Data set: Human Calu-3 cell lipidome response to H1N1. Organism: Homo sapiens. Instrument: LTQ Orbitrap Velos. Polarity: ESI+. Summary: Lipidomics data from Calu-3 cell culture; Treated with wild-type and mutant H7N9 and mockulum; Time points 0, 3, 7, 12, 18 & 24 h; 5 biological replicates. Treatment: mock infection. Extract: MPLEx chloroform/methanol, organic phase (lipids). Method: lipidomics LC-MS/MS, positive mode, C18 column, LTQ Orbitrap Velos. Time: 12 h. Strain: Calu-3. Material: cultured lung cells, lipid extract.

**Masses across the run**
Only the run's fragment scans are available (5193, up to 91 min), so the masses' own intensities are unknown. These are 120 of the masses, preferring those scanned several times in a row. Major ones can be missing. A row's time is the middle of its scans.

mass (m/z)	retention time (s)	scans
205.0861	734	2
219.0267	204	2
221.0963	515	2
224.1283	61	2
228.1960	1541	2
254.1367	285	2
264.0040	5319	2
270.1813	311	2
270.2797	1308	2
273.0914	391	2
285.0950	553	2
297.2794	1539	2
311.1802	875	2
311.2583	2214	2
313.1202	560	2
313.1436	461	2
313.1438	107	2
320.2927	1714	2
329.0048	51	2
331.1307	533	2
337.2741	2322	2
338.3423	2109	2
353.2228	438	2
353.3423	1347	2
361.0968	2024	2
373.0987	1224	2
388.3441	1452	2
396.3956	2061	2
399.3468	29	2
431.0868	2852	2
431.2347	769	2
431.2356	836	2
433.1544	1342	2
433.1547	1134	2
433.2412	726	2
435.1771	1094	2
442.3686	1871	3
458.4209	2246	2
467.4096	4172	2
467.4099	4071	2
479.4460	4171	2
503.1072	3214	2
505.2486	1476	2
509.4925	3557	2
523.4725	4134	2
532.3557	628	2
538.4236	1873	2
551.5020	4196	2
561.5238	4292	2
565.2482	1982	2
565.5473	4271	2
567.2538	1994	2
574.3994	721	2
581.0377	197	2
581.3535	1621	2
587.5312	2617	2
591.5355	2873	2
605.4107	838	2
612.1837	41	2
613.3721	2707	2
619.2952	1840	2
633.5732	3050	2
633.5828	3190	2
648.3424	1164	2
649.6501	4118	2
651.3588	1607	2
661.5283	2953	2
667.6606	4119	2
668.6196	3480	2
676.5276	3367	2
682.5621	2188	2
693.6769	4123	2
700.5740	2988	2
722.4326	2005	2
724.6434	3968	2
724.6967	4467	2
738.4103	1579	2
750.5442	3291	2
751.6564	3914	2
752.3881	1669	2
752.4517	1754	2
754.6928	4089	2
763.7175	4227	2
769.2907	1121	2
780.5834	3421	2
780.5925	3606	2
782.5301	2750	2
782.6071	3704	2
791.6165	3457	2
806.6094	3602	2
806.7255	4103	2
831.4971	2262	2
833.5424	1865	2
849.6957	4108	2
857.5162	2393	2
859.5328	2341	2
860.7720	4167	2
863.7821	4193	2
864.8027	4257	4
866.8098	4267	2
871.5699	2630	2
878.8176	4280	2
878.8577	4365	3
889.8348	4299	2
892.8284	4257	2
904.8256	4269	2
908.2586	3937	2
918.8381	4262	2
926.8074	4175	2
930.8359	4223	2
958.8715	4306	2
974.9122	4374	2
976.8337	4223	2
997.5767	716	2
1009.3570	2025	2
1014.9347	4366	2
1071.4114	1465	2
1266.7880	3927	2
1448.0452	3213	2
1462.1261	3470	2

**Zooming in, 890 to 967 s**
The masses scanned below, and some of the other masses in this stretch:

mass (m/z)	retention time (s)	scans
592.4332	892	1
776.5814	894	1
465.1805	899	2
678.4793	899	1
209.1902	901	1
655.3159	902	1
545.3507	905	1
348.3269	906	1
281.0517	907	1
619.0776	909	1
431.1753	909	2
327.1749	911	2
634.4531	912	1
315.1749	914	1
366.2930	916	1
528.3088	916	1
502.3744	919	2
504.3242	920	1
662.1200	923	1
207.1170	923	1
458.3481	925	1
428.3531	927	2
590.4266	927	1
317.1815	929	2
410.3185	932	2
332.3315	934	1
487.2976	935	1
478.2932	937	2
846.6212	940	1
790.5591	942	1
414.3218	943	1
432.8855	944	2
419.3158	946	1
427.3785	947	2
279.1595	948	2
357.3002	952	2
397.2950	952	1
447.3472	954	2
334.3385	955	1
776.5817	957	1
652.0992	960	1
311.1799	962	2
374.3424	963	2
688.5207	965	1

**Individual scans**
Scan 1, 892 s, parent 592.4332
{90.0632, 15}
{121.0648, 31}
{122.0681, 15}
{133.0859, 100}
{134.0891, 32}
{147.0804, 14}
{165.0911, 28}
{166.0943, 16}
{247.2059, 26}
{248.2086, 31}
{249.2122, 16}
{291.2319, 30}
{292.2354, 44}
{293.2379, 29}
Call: By mass alone: 133.0859 C6H13O3+, 121.0648 C8H9O+. Often a marker: 133.0859 (polyethylene glycol unit); isomers are possible.

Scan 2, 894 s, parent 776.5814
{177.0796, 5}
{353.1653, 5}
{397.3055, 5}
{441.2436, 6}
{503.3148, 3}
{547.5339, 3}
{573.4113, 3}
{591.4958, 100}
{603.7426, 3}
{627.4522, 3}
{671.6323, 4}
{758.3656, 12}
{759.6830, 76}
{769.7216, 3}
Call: Best ion formula, uncertain: C42H83NO9P+. A better scan would help confirm this. Confidence 0.72.
Peak formulas, by exact mass:
- m/z 591.4958 C37H67O5+

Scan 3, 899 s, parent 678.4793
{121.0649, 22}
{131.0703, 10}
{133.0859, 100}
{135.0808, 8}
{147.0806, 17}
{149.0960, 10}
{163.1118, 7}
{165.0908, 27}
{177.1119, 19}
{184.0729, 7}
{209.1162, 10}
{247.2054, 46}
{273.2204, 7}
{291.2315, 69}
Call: Tentatively CCCCCCCCCc1ccc(OCCOCCOCCOCCOCCOCCOCCOCCOCCOCCO)cc1 or a related isomer (C35H64O11, [M+NH4]+). Confidence 0.53. Class: Phenol ethers.
Peak formulas, by exact mass:
- m/z 121.0649 C8H9O+
- m/z 131.0703 C6H11O3+
- m/z 133.0859 C6H13O3+
- m/z 135.0808 C9H11O+
- m/z 147.0806 C10H11O+
- m/z 149.0960 C10H13O+
- m/z 163.1118 C11H15O+
- m/z 165.0908 C10H13O2+
- m/z 177.1119 C8H17O4+
- m/z 247.2054 C17H27O+
- m/z 273.2204 C19H29O+
- m/z 291.2315 C19H31O2+
Structure candidates for C35H64O11 [M+NH4]+, most likely first:
- 27% CCCCCCCCCc1ccc(OCCOCCOCCOCCOCCOCCOCCOCCOCCOCCO)cc1
- 6% CC(C)CC(C)CC(C)c1ccc(OCCOCCOCCOCCOCCOCCOCCOCCOCCOCCO)cc1
- 6% CCC(C)CCC(CC)c1ccc(OCCOCCOCCOCCOCCOCCOCCOCCOCCOCCO)cc1
- 4% CCCCCCC(C)(C)c1ccc(OCCOCCOCCOCCOCCOCCOCCOCCOCCOCCO)cc1
- 3% CC(C)CCCCCCc1ccc(OCCOCCOCCOCCOCCOCCOCCOCCOCCOCCO)cc1
- 54% none of these

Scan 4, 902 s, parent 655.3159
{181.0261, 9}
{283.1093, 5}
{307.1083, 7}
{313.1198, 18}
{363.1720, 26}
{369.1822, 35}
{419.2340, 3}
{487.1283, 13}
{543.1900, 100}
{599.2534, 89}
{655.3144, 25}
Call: Mass differences fit C4H8 to 599.2534. Formula candidates: C40H44N2NaO5+ 0.45.

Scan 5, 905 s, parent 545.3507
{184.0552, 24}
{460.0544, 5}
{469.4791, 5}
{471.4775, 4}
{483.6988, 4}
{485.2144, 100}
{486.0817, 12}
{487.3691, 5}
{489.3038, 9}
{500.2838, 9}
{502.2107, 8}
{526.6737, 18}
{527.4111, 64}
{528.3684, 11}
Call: Best ion formula, uncertain: C31H50N2O4P+. This ion alone may not settle the call. Some main peaks are unassigned, so the spectrum may be mixed.

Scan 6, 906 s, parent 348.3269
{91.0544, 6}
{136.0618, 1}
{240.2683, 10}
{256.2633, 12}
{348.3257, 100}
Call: Ion formula C23H42NO+; adduct and structure open. Confidence 0.99. Class: Benzene and substituted derivatives.
Peak formulas, by exact mass:
- m/z 91.0544 C7H7+
- m/z 240.2683 C16H34N+
- m/z 256.2633 C16H34NO+ (loss of C7H8)
- m/z 348.3257 C23H42NO+ (precursor)

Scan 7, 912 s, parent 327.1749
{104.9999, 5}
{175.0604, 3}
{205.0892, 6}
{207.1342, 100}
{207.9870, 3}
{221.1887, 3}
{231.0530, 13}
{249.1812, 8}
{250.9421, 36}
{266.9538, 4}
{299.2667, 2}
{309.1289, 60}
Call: Best ion formula, uncertain: C24H23O+. A better scan would help confirm this. Some main peaks are unassigned, so the spectrum may be mixed.

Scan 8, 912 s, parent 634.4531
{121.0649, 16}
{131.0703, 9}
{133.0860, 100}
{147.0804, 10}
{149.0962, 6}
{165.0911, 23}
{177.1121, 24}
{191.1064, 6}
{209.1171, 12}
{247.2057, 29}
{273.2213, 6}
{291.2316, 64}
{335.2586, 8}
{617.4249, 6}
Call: Nonoxynol-9, CCCCCCCCCc1ccc(OCCOCCOCCOCCOCCOCCOCCOCCOCCO)cc1 or a close isomer (C33H60O10, [M+NH4]+). Confidence 0.99. Class: Phenol ethers.
Peak formulas, by exact mass:
- m/z 121.0649 C8H9O+
- m/z 131.0703 C6H11O3+
- m/z 133.0860 C6H13O3+
- m/z 147.0804 C10H11O+
- m/z 149.0962 C10H13O+
- m/z 165.0911 C10H13O2+
- m/z 177.1121 C8H17O4+
- m/z 191.1064 C12H15O2+
- m/z 209.1171 C12H17O3+
- m/z 247.2057 C17H27O+
- m/z 273.2213 C19H29O+
- m/z 291.2316 C19H31O2+
- m/z 335.2586 C21H35O3+
- m/z 617.4249 C33H61O10+ (loss of NH3)
Structure candidates for C33H60O10 [M+NH4]+, most likely first:
- 33% Nonoxynol-9, CCCCCCCCCc1ccc(OCCOCCOCCOCCOCCOCCOCCOCCOCCO)cc1
- 6% CCC(C)CC(C)(CC)c1ccc(OCCOCCOCCOCCOCCOCCOCCOCCOCCO)cc1
- 5% CCC(C)CCC(CC)c1ccc(OCCOCCOCCOCCOCCOCCOCCOCCOCCO)cc1
- 4% CCCCCCC(C)(C)c1ccc(OCCOCCOCCOCCOCCOCCOCCOCCOCCO)cc1
- 52% none of these

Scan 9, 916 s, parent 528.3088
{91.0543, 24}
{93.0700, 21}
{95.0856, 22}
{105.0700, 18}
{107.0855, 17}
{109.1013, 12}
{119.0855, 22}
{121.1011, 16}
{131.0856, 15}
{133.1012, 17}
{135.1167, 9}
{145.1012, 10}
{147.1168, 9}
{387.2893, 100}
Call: Fragments are those of a lysophosphatidylethanolamine. Mass fits LPE 22:5, C27H46NO7P, as [M+H]+. Double-bond position and branching are not determined.
Peak formulas, by exact mass:
- m/z 91.0543 C7H7+
- m/z 93.0700 C7H9+
- m/z 95.0856 C7H11+
- m/z 105.0700 C8H9+
- m/z 107.0855 C8H11+
- m/z 109.1013 C8H13+
- m/z 119.0855 C9H11+
- m/z 121.1011 C9H13+
- m/z 131.0856 C10H11+
- m/z 133.1012 C10H13+
- m/z 135.1167 C10H15+
- m/z 145.1012 C11H13+
- m/z 147.1168 C11H15+
- m/z 387.2893 C25H39O3+

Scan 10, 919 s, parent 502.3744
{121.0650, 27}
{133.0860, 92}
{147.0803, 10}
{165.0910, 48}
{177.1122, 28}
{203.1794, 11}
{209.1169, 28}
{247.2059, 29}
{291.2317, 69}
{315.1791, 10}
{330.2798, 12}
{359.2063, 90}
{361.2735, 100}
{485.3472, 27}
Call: Ion formula C27H52NO7+; adduct and structure open. Confidence 0.95.
Peak formulas, by exact mass:
- m/z 121.0650 C8H9O+
- m/z 147.0803 C10H11O+
- m/z 165.0910 C10H13O2+
- m/z 203.1794 C15H23+
- m/z 209.1169 C12H17O3+
- m/z 247.2059 C17H27O+
- m/z 315.1791 C16H27O6+
- m/z 359.2063 C18H31O7+
- m/z 485.3472 C27H49O7+ (loss of NH3)

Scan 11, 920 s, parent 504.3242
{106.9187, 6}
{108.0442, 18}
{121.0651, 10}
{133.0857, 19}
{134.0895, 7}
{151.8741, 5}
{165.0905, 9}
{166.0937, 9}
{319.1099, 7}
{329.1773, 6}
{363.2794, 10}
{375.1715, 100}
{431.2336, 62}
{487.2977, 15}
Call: Best ion formula, uncertain: C29H47NO4P+. Confidence 0.59.
Peak formulas, by exact mass:
- m/z 121.0651 C8H9O+
- m/z 319.1099 C17H20O4P+
- m/z 375.1715 C21H28O4P+
- m/z 431.2336 C25H36O4P+ (loss of C4H11N)
- m/z 487.2977 C29H44O4P+ (loss of NH3)
Structure candidates for C29H43O4P [M+NH4]+, most likely first:
- 36% CC(C)(C)c1cc2c(c(C(C)(C)C)c1)OP(=O)(O)Oc1c(cc(C(C)(C)C)cc1C(C)(C)C)C2
- 64% none of these

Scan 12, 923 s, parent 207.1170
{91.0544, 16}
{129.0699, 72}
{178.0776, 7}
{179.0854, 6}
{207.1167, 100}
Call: Ion formula C16H15+; adduct and structure open. Confidence 1.00.
Peak formulas, by exact mass:
- m/z 91.0544 C7H7+
- m/z 129.0699 C10H9+ (loss of C6H6)
- m/z 179.0854 C14H11+ (loss of C2H4)
- m/z 207.1167 C16H15+ (precursor)

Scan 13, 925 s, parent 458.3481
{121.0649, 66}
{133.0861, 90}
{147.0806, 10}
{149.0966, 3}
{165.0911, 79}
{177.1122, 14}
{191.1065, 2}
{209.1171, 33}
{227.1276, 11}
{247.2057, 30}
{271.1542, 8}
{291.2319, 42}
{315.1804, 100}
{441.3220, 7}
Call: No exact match. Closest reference: MG 18:3 ([M+NH4]+ 370.2952), shifted by +88.0524 (+C4H8O2). That gives C25H44O6 ([M+NH4]+). The scaffold is a hypothesis.
Peak formulas, by exact mass:
- m/z 121.0649 C8H9O+
- m/z 147.0806 C10H11O+
- m/z 165.0911 C10H13O2+
- m/z 209.1171 C12H17O3+
- m/z 227.1276 C12H19O4+
- m/z 247.2057 C17H27O+
- m/z 271.1542 C14H23O5+
- m/z 315.1804 C16H27O6+

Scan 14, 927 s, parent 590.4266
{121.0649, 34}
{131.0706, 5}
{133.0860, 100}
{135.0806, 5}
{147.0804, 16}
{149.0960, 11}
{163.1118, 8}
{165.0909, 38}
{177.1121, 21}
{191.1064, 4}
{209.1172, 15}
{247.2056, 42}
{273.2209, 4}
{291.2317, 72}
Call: Tentatively CCCCCCCCCc1ccc(OCCOCCOCCOCCOCCOCCOCCOCCO)cc1 or a related isomer (C31H56O9, [M+NH4]+). Confidence 0.52.
Peak formulas, by exact mass:
- m/z 121.0649 C8H9O+
- m/z 131.0706 C6H11O3+
- m/z 135.0806 C9H11O+
- m/z 147.0804 C10H11O+
- m/z 149.0960 C10H13O+
- m/z 163.1118 C11H15O+
- m/z 165.0909 C10H13O2+
- m/z 209.1172 C12H17O3+
- m/z 247.2056 C17H27O+
- m/z 273.2209 C19H29O+
- m/z 291.2317 C19H31O2+
Structure candidates for C31H56O9 [M+NH4]+, most likely first:
- 32% CCCCCCCCCc1ccc(OCCOCCOCCOCCOCCOCCOCCOCCO)cc1
- 6% CCCCCCC(C)(C)c1ccc(OCCOCCOCCOCCOCCOCCOCCOCCO)cc1
- 4% CCC(C)CCC(CC)c1ccc(OCCOCCOCCOCCOCCOCCOCCOCCO)cc1
- 4% CCCCC(CCCC)c1ccc(OCCOCCOCCOCCOCCOCCOCCOCCO)cc1
- 3% CCCCCC(C)(CC)c1ccc(OCCOCCOCCOCCOCCOCCOCCOCCO)cc1
- 51% none of these

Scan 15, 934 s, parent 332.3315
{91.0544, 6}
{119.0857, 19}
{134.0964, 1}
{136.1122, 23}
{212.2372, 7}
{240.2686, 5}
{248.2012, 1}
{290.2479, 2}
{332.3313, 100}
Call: Ion formula C23H42N+; adduct and structure open. Confidence 1.00.
Peak formulas, by exact mass:
- m/z 91.0544 C7H7+
- m/z 119.0857 C9H11+
- m/z 136.1122 C9H14N+
- m/z 212.2372 C14H30N+
- m/z 240.2686 C16H34N+ (loss of C7H8)
- m/z 332.3313 C23H42N+ (precursor)

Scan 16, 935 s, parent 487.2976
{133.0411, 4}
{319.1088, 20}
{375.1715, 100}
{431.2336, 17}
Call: C29H44O4P+; most likely C29H43O4P as [M+H]+. No structure assigned. Confidence 0.93.
Peak formulas, by exact mass:
- m/z 319.1088 C17H20O4P+
- m/z 375.1715 C21H28O4P+
- m/z 431.2336 C25H36O4P+ (loss of C4H8)
Structure candidates for C29H43O4P [M+H]+, most likely first:
- 48% CC(C)(C)c1cc2c(c(C(C)(C)C)c1)OP(=O)(O)Oc1c(cc(C(C)(C)C)cc1C(C)(C)C)C2
- 4% CC(C)(C)c1ccc2c(C(C)(C)C)c1Cc1c(C(C)(C)C)ccc(c1C(C)(C)C)OP(=O)(O)O2
- 4% COP1(=O)Oc2c(cc(C(C)(C)C)cc2C(C)(C)C)-c2cc(C(C)(C)C)cc(C(C)(C)C)c2O1
- 4% CC(C)(C)c1cc2c(c(C(C)(C)C)c1)Cc1c(cc(C(C)(C)C)cc1C(C)(C)C)OP(=O)(O)O2
- 40% none of these

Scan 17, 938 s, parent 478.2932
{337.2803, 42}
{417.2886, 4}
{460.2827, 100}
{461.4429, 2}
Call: A weak lead: LPE 18:2, C23H44NO7P, [M+H]+. Confidence 0.55.
Peak formulas, by exact mass:
- m/z 460.2827 C23H43NO6P+ (loss of H2O)

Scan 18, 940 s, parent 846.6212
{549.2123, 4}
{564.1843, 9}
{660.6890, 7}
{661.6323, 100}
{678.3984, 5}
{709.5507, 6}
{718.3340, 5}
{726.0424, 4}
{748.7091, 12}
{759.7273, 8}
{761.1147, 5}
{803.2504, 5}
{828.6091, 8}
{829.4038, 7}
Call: Best ion formula, uncertain: C46H89NO10P+. A better scan would help confirm this.

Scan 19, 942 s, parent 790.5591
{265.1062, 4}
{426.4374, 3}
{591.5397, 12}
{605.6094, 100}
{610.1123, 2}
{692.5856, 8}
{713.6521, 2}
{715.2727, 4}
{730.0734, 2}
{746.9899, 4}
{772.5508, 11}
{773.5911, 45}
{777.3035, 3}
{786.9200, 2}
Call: Best ion formula, uncertain: C42H81NO10P+. Confidence 0.55.
Peak formulas, by exact mass:
- m/z 591.5397 C41H69NO+•
- m/z 692.5856 C42H78NO6+ (loss of H3PO4)
- m/z 772.5508 C42H79NO9P+ (loss of H2O)

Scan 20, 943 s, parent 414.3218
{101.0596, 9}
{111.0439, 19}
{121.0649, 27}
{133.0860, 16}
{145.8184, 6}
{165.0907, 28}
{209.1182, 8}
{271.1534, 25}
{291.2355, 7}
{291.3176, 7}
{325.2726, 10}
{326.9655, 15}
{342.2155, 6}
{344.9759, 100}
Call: Best ion formula, uncertain: C23H44NO5+. This ion alone may not settle the call.

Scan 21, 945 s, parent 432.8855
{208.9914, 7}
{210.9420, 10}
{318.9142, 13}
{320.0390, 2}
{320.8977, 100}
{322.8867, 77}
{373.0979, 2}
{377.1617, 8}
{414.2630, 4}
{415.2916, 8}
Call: Likely inorganic or metal-containing ion. A better scan would help confirm this. Confidence 0.78.

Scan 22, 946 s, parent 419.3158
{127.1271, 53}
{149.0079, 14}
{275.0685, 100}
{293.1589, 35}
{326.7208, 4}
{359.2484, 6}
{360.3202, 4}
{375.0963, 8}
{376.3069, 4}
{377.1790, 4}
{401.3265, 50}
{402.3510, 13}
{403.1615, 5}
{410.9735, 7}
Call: Best ion formula, uncertain: C26H43O4+. A better scan would help confirm this.

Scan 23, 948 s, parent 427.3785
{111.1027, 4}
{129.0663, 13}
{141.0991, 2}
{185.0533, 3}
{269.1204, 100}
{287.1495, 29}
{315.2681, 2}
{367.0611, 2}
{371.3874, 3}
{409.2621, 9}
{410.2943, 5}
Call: Ion formula C26H51O4+; adduct and structure open. A better scan would help confirm this. Some main peaks are unassigned, so the spectrum may be mixed.

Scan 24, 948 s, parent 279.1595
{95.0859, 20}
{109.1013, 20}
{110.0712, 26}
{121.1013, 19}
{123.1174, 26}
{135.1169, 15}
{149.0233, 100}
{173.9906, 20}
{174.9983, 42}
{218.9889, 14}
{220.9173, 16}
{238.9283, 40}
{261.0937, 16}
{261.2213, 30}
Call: C16H23O4+; most likely C16H22O4 as [M+H]+. No structure assigned.

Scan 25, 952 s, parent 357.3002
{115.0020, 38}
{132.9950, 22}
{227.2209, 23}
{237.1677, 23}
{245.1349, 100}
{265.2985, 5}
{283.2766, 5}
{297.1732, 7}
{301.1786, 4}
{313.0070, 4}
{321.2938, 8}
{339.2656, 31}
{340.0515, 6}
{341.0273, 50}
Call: Ion formula C21H41O4+; adduct and structure open. A better scan would help confirm this. Some main peaks are unassigned, so the spectrum may be mixed.

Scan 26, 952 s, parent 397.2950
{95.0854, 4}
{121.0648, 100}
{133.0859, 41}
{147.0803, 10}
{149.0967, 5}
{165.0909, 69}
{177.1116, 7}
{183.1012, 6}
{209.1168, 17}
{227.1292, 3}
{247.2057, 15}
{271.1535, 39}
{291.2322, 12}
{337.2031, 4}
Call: Tentatively nonoxynol 4, CCCCCCCCCc1ccc(OCCOCCOCCOCCO)cc1 or a related isomer (C23H40O5, [M+H]+). Confidence 0.50.
Peak formulas, by exact mass:
- m/z 121.0648 C8H9O+
- m/z 147.0803 C10H11O+
- m/z 149.0967 C10H13O+
- m/z 165.0909 C10H13O2+
- m/z 183.1012 C10H15O3+
- m/z 209.1168 C12H17O3+
- m/z 247.2057 C17H27O+
- m/z 271.1535 C14H23O5+
- m/z 291.2322 C19H31O2+
Structure candidates for C23H40O5 [M+H]+, most likely first:
- 6% nonoxynol 4, CCCCCCCCCc1ccc(OCCOCCOCCOCCO)cc1
- 6% CCCCCCC(C)(C)c1ccc(OCCOCCOCCOCCO)cc1
- 88% none of these

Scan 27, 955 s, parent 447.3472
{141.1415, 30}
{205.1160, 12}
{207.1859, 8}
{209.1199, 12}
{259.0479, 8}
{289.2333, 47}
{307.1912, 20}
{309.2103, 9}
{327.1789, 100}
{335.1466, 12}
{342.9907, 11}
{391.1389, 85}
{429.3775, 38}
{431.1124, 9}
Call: Best ion formula, uncertain: C28H47O4+. Some main peaks are unassigned, so the spectrum may be mixed.

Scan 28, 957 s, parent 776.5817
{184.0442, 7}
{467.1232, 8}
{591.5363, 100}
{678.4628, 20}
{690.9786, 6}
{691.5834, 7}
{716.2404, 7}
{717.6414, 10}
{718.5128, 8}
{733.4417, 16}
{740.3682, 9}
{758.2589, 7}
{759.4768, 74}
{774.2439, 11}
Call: Best ion formula, uncertain: C42H83NO9P+. A better scan would help confirm this.

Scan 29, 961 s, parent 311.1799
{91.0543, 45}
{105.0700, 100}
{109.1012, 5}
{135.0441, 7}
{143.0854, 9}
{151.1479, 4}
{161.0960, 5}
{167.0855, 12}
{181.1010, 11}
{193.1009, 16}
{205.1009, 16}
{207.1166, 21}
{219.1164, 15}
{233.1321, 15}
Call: Mass differences fit C6H6 to 233.1321. Formula candidates: C24H23+ 0.78; C16H27N2O2S+ 0.21. If C24H23+: fragments: 233.1321 C18H17+, 219.1164 C17H15+, 207.1166 C16H15+, 205.1009 C16H13+, 193.1009 C15H13+, 181.1010 C14H13+, 167.0855 C13H11+, 143.0854 C11H11+, 109.1012 C8H13+, 105.0700 C8H9+, 91.0543 C7H7+.

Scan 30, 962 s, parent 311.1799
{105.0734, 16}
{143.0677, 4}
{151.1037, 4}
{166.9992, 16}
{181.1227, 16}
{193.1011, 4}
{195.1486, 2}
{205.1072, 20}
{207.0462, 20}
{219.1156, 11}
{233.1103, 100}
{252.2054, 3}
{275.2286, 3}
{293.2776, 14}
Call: Formula candidates: C16H27N2O2S+ 0.16.

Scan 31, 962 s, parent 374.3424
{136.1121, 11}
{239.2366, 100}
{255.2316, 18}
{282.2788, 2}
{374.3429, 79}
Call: Best ion formula, uncertain: C25H44NO+. Confidence 0.59.
Peak formulas, by exact mass:
- m/z 136.1121 C9H14N+
- m/z 239.2366 C16H31O+
- m/z 374.3429 C25H44NO+ (precursor)
Structure candidates for C25H43NO [M+H]+, most likely first:
- 12% n-benzyloctadecanamide, CCCCCCCCCCCCCCCCCC(=O)NCc1ccccc1
- 3% N-(2,4,6-trimethylphenyl)hexadecanamide, CCCCCCCCCCCCCCCC(=O)Nc1c(C)cc(C)cc1C
- 85% none of these

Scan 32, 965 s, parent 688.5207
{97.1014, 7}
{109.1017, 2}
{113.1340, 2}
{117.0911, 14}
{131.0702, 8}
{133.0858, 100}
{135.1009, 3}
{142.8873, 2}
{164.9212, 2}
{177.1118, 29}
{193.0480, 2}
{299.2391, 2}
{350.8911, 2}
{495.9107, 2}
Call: Tentatively CCCCCCCCCCCCOCCOCCOCCOCCOCCOCCOCCOCCOCCOCCOCCO or a related isomer (C34H70O12, [M+NH4]+). Confidence 0.68.
Peak formulas, by exact mass:
- m/z 97.1014 C7H13+
- m/z 117.0911 C6H13O2+
- m/z 131.0702 C6H11O3+
- m/z 133.0858 C6H13O3+
- m/z 177.1118 C8H17O4+

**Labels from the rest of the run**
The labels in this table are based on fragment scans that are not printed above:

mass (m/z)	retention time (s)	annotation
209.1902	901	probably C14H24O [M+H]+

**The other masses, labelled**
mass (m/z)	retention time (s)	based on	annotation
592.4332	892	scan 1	unassigned
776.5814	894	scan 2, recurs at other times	tentatively C42H83NO9P+ (perhaps background, or a peak's tail)
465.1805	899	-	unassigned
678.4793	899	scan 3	tentatively CCCCCCCCCc1ccc(OCCOCCOCCOCCOCCOCCOCCOCCOCCOCCO)cc1 or an isomer, C35H64O11 [M+NH4]+, usually a lab contaminant
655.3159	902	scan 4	unassigned
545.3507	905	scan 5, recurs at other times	tentatively C31H50N2O4P+ (the spectrum may be mixed) (perhaps background, or a peak's tail)
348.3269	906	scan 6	C23H42NO+
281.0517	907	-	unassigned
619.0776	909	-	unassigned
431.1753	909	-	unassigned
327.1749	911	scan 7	tentatively C24H23O+ (the spectrum may be mixed)
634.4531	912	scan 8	Nonoxynol-9 or an isomer, C33H60O10 [M+NH4]+, usually a lab contaminant
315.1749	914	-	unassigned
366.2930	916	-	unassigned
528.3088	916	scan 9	LPE 22:5, C27H46NO7P [M+H]+
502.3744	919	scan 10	C27H52NO7+
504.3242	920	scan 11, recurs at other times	tentatively C29H47NO4P+ (perhaps background, or a peak's tail)
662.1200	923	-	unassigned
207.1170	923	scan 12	C16H15+
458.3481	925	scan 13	probably C25H44O6 [M+NH4]+
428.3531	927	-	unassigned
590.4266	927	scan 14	tentatively CCCCCCCCCc1ccc(OCCOCCOCCOCCOCCOCCOCCOCCO)cc1 or an isomer, C31H56O9 [M+NH4]+, usually a lab contaminant
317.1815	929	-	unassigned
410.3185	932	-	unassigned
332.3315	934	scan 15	C23H42N+
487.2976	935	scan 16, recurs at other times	probably C29H43O4P [M+H]+ (perhaps background, or a peak's tail)
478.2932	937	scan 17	tentatively LPE 18:2, C23H44NO7P [M+H]+
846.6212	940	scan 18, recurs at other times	tentatively C46H89NO10P+ (perhaps background, or a peak's tail)
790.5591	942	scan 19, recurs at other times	tentatively C42H81NO10P+ (perhaps background, or a peak's tail)
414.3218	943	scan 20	tentatively C23H44NO5+
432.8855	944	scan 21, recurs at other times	probably an inorganic or metal-containing ion (perhaps background, or a peak's tail)
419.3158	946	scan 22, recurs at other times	tentatively C26H43O4+ (perhaps background, or a peak's tail)
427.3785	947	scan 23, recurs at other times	probably C26H51O4+ (the spectrum may be mixed) (perhaps background, or a peak's tail)
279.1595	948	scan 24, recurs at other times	probably C16H22O4 [M+H]+ (perhaps background, or a peak's tail)
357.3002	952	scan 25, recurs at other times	probably C21H41O4+ (the spectrum may be mixed) (perhaps background, or a peak's tail)
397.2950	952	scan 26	tentatively nonoxynol 4 or an isomer, C23H40O5 [M+H]+, usually a lab contaminant
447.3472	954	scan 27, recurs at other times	tentatively C28H47O4+ (the spectrum may be mixed) (perhaps background, or a peak's tail)
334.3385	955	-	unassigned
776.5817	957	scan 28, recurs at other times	tentatively C42H83NO9P+ (perhaps background, or a peak's tail)
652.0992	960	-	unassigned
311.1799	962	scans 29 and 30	unassigned
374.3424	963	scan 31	tentatively C25H44NO+
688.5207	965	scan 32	tentatively CCCCCCCCCCCCOCCOCCOCCOCCOCCOCCOCCOCCOCCOCCOCCO or an isomer, C34H70O12 [M+NH4]+, usually a lab contaminant